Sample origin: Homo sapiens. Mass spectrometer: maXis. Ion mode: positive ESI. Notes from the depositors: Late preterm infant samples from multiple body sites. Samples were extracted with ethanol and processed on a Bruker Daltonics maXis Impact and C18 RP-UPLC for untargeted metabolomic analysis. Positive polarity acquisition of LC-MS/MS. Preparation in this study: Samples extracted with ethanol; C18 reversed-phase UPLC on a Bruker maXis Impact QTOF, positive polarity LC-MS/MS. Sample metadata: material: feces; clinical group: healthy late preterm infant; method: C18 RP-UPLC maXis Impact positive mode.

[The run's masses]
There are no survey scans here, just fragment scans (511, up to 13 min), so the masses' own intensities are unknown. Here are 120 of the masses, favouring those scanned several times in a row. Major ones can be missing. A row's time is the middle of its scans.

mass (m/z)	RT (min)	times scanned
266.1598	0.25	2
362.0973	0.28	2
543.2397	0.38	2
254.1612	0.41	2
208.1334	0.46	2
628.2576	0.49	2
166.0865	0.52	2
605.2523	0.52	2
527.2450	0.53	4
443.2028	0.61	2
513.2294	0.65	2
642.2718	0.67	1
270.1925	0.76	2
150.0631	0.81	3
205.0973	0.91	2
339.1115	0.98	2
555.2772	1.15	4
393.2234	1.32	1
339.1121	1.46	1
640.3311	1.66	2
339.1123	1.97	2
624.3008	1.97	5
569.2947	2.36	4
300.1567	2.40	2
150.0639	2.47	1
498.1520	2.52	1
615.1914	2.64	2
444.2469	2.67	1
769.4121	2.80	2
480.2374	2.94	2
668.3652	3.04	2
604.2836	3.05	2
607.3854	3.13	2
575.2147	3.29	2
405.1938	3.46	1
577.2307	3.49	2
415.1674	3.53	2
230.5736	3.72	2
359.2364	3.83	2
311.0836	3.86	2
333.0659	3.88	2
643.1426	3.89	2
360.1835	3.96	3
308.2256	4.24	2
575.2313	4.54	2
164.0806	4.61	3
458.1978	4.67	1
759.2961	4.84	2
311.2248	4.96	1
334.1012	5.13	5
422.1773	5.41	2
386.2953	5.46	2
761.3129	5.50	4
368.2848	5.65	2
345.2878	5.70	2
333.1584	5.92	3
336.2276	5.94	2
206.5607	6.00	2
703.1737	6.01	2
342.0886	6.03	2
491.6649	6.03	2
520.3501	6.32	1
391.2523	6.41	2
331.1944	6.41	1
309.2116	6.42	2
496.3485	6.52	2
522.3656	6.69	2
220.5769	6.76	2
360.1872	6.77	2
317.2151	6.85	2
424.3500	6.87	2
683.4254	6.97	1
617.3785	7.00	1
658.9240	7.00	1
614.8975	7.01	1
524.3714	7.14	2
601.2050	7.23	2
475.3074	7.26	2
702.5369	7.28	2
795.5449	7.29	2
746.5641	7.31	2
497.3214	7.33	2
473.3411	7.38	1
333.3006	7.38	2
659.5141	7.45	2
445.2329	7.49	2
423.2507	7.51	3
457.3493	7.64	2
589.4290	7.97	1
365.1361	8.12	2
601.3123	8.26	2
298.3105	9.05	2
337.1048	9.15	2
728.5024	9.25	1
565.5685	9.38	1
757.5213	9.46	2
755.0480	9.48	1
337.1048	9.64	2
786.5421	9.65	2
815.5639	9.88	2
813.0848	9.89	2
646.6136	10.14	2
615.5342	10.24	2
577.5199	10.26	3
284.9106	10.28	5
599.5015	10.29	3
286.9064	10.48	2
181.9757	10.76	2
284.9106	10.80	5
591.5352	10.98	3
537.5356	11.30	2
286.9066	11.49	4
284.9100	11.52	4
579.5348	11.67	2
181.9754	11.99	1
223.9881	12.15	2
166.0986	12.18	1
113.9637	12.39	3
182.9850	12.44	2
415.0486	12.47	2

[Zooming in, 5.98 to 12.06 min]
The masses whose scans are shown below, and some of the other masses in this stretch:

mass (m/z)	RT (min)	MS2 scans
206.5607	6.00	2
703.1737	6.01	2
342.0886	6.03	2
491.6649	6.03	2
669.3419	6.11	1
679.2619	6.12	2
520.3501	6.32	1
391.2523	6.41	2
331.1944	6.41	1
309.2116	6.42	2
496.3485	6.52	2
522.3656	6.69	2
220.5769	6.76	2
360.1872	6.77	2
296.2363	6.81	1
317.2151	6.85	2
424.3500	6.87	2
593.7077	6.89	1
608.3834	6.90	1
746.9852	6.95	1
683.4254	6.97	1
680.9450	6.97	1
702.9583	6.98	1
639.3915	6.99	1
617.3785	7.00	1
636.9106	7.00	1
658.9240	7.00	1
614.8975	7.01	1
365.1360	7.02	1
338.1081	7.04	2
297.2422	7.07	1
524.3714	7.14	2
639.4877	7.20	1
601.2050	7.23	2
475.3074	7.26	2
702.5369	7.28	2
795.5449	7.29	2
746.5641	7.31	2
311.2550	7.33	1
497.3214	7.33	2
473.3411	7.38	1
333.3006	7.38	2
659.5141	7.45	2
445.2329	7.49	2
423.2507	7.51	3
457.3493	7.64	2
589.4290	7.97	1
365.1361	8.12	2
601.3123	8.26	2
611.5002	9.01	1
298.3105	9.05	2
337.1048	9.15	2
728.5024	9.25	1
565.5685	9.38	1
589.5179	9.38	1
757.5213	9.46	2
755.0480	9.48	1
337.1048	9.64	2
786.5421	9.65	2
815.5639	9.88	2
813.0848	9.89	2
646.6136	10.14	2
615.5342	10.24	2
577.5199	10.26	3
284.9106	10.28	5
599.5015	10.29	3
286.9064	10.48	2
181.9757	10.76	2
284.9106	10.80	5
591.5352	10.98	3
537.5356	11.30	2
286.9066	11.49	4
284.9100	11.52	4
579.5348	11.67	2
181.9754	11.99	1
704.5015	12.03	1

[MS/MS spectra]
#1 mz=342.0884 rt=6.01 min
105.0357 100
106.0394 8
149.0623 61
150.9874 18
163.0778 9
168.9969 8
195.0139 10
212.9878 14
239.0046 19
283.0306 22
Candidate ion formulas, none certain: C10H21N3O6PS+, score 0.38; C11H21ClN3O5S+, score 0.37. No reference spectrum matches.

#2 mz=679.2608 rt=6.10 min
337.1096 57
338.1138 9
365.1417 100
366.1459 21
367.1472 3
Candidate ion formulas, none certain: C33H43O15+, score 0.47. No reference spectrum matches.

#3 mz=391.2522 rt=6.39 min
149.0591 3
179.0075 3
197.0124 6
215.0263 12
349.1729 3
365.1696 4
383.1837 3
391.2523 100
Tentative composition C23H35O5+. This scan alone may not settle the call.

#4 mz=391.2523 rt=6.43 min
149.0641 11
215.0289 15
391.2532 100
Tentative composition C23H35O5+. This scan alone may not settle the call.

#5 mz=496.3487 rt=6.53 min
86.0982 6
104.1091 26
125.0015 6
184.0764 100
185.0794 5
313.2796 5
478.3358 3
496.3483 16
Candidate ion formulas, none certain: C24H50NO9+, score 0.78. Under C24H50NO9+: assigned ions: 184.0764 C12H10NO+, 104.1091 C5H14NO+, 86.0982 C5H12N+. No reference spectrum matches.

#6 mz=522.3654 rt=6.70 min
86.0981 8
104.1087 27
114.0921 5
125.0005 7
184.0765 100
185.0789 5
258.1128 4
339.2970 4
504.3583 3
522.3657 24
Fragments with one fitting formula: 104.1087 C5H14NO+, 86.0981 C5H12N+. Formula: undetermined. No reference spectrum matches.

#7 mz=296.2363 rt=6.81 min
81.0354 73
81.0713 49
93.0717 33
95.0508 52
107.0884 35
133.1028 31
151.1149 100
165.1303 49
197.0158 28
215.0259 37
Fragments with one fitting formula: 93.0717 C7H9+, 81.0713 C6H9+, 81.0354 C5H5O+. Formula: undetermined. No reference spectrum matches.

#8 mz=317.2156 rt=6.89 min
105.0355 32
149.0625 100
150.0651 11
Candidate ion formulas, none certain: C17H33O3S+, score 0.29. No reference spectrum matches.

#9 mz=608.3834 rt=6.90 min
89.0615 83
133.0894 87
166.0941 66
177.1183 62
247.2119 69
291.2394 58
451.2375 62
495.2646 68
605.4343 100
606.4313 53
Tentative composition C26H58NO14+. This scan alone may not settle the call.

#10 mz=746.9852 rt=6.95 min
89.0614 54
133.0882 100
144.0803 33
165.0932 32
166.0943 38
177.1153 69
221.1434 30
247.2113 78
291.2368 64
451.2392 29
Fragments with one fitting formula: 89.0614 C4H9O2+. Formula: undetermined. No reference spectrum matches.

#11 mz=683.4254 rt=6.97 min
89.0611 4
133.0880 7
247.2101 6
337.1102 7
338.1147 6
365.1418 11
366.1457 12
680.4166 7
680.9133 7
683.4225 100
Fragments with one fitting formula: 89.0611 C4H9O2+. Formula: undetermined. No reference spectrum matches.

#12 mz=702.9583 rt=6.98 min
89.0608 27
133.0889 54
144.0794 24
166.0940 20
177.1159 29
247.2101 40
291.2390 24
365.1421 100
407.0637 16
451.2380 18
Fragments with one fitting formula: 89.0608 C4H9O2+. Formula: undetermined. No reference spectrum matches.

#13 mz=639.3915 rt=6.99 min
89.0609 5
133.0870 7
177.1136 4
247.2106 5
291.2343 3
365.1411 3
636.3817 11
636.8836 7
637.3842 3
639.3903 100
Fragments with one fitting formula: 89.0609 C4H9O2+. Formula: undetermined. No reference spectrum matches.

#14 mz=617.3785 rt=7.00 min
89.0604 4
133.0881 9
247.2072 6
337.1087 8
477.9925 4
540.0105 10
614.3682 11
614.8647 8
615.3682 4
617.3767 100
Fragments with one fitting formula: 89.0604 C4H9O2+. Formula: undetermined. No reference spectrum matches.

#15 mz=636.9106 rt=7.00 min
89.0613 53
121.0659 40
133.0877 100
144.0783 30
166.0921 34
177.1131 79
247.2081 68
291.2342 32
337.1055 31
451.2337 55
Fragments with one fitting formula: 89.0613 C4H9O2+. Formula: undetermined. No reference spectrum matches.

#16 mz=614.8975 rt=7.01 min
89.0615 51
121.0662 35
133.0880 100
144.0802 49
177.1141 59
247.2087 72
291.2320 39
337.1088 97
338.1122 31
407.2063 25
Fragments with one fitting formula: 89.0615 C4H9O2+. Formula: undetermined. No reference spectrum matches.

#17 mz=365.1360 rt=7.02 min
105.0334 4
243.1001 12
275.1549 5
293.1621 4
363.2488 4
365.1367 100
Ion C20H22NaO5+, likely [M+Na]+ of C20H22O5; structure open. Confidence 0.79. Likely class: Benzene and substituted derivatives. This scan alone may not settle the call.
Fragment ions: 105.0334 = C7H5O+ | 365.1367 = precursor
Structure candidates for C20H22O5 [M+Na]+, most likely first: 0.20 Di(propylene glycol) dibenzoate, CC(COCC(C)OC(=O)c1ccccc1)OC(=O)c1ccccc1 | 0.11 2-(2-benzoyloxypropoxy)propyl benzoate, CC(COC(=O)c1ccccc1)OCC(C)OC(=O)c1ccccc1 | 0.08 3-(3-benzoyloxypropoxy)propyl benzoate, O=C(OCCCOCCCOC(=O)c1ccccc1)c1ccccc1 | 0.61 something else

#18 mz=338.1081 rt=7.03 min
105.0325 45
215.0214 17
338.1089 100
[M+Na]+ of C18H18O5; best candidate, uncertain: Diethylene glycol dibenzoate, O=C(OCCOCCOC(=O)c1ccccc1)c1ccccc1. The selected precursor is its M+1 isotope peak. Confidence 0.65.

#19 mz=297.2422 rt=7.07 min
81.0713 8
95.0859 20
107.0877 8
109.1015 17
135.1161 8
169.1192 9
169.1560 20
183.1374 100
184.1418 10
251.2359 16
Ion C18H33O3+, likely [M+H]+ of C18H32O3; structure open. Confidence 0.86.
Fragment ions: 81.0713 = C6H9+ | 95.0859 = C7H11+ | 109.1015 = C8H13+ | 135.1161 = C10H15+ | 183.1374 = C11H19O2+ | 251.2359 = C17H31O+

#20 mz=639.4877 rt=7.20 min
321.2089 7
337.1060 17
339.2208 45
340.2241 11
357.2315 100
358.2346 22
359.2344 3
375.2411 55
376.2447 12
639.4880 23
Candidate ion formulas, none certain: C37H67O8+, score 0.18. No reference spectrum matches.

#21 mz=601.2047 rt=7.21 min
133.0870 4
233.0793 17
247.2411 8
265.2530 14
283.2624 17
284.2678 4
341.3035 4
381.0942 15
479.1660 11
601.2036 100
Formula: undetermined. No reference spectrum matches.

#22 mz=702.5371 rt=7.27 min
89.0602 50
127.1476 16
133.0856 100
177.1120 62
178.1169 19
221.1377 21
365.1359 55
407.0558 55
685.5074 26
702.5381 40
Tentative composition C35H76NO12+. Confidence 0.63.
Fragment ions: 89.0602 = C4H9O2+ | 127.1476 = C9H19+ | 133.0856 = C6H13O3+ | 177.1120 = C8H17O4+ | 221.1377 = C10H21O5+ | 685.5074 = C35H73O12+ | 702.5381 = precursor
Structure candidates for C35H72O12 [M+NH4]+, most likely first: 0.34 CCCCCCCCCCCCCOCCOCCOCCOCCOCCOCCOCCOCCOCCOCCOCCO | 0.04 CC(C)CCCCCCCCCCOCCOCCOCCOCCOCCOCCOCCOCCOCCOCCOCCO | 0.62 something else

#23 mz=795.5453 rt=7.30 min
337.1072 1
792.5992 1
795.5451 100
Tentative composition C39H80NaO14+. Another ion of the same compound would help confirm this.

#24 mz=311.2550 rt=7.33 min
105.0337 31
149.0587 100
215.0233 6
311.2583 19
Tentative composition C19H35O3+. Another ion of the same compound would help confirm this.

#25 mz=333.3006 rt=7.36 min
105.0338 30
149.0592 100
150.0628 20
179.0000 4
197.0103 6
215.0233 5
Composition C19H41O4+; not identified further. This scan alone may not settle the call.

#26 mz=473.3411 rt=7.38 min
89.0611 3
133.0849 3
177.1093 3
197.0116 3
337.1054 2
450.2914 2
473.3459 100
Tentative composition C24H50NaO7+. This scan alone may not settle the call.

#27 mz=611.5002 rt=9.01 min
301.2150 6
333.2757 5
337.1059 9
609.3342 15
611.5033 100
Tentative composition C32H68NO9+. The selected precursor is its M+1 isotope peak.

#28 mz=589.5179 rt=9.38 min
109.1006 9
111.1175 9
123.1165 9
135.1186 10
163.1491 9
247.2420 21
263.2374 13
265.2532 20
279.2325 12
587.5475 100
Fragments with one fitting formula: 163.1491 C12H19+, 135.1186 C10H15+, 111.1175 C8H15+. Formula: undetermined. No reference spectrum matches.

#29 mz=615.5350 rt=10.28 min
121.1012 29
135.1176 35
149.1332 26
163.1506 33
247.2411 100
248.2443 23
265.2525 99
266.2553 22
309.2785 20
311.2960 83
[M+Na]+ of C38H72O4; a weak lead is ethyl 12-[(Z)-octadec-9-enoyl]oxyoctadecanoate, CCCCCCCCC=CCCCCCCCC(=O)OC(CCCCCC)CCCCCCCCCCC(=O)OCC or something close to it. Another ion of the same compound would help confirm this. Confidence 0.51.
Fragment ions: 121.1012 = C9H13+ | 135.1176 = C10H15+ | 149.1332 = C11H17+ | 311.2960 = C20H39O2+

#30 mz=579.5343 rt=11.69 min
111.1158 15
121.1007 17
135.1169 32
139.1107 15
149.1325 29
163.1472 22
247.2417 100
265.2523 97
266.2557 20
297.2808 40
Tentative composition C37H71O4+. Confidence 0.61.
Fragment ions: 111.1158 = C8H15+ | 121.1007 = C9H13+ | 135.1169 = C10H15+ | 139.1107 = C9H15O+ | 149.1325 = C11H17+ | 163.1472 = C12H19+ | 247.2417 = C18H31+ | 265.2523 = C18H33O+ | 297.2808 = C19H37O2+

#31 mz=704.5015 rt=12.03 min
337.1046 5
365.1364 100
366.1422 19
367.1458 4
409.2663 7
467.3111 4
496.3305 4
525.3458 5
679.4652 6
Candidate ion formulas, none certain: C41H71NO6P+, score 0.10. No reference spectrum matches.

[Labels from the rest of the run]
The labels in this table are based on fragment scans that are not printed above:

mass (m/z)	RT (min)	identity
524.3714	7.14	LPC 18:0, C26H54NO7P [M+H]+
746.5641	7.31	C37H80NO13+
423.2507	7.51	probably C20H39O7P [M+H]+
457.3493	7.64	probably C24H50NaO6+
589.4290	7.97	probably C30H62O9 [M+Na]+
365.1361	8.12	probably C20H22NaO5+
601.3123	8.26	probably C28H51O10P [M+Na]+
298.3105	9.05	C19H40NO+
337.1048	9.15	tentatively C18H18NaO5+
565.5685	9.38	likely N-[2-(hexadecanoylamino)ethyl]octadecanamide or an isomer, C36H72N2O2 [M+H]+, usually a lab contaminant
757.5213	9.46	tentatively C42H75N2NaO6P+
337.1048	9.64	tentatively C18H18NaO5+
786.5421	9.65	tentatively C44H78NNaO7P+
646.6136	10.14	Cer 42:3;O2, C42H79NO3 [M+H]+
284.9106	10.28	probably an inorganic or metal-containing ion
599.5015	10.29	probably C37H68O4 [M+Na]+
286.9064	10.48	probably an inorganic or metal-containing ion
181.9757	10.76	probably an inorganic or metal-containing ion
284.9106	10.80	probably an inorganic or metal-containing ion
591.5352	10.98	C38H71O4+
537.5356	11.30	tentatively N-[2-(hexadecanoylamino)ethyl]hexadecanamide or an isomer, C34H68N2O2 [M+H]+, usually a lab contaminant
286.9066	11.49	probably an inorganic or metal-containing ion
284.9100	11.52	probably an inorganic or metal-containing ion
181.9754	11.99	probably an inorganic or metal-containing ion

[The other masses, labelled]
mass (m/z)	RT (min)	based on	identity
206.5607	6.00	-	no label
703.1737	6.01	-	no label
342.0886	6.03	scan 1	no label
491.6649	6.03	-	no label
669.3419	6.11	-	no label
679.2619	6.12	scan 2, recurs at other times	no label (perhaps background, or a peak's tail)
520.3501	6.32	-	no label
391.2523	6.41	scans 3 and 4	tentatively C23H35O5+
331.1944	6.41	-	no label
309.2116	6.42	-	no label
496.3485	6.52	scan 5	no label
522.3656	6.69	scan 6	no label
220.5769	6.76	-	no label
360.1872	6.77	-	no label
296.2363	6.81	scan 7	no label
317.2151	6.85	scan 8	no label
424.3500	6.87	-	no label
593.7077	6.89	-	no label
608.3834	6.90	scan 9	tentatively C26H58NO14+
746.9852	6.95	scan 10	no label
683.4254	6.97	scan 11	no label
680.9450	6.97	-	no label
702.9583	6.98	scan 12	no label
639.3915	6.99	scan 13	no label
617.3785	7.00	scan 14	no label
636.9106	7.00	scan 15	no label
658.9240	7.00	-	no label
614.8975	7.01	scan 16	no label
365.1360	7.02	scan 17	probably C20H22O5 [M+Na]+
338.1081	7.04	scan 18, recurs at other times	perhaps an isotope peak of C18H18NaO5+ (perhaps background, or a peak's tail)
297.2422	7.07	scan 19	probably C18H32O3 [M+H]+
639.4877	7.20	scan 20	no label
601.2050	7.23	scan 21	no label
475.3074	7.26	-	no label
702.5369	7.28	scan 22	tentatively C35H76NO12+
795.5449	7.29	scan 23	tentatively C39H80NaO14+
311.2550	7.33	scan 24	tentatively C19H35O3+
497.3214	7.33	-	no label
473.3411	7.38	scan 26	tentatively C24H50NaO7+
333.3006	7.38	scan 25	probably C19H41O4+
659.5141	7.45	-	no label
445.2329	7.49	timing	probably [M+Na]+ of the molecule that gives 423.2507 (C20H39O7P)
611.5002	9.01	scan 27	perhaps an isotope peak of C32H68NO9+
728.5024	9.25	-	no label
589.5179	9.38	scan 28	no label
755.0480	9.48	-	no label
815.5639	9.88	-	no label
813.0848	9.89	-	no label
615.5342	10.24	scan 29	tentatively ethyl 12-[(Z)-octadec-9-enoyl]oxyoctadecanoate or an isomer, C38H72O4 [M+Na]+
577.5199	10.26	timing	probably [M+H]+ of the molecule that gives 599.5015 (C37H68O4)
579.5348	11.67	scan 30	tentatively C37H71O4+
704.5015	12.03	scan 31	no label

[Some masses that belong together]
- At 7.51 min, 2 masses probably come from one molecule, C20H39O7P: 423.2507 [M+H]+ and 445.2329 [M+Na]+.
- At 10.29 min, 2 masses probably come from one molecule, C37H68O4: 599.5015 [M+Na]+ and 577.5199 [M+H]+.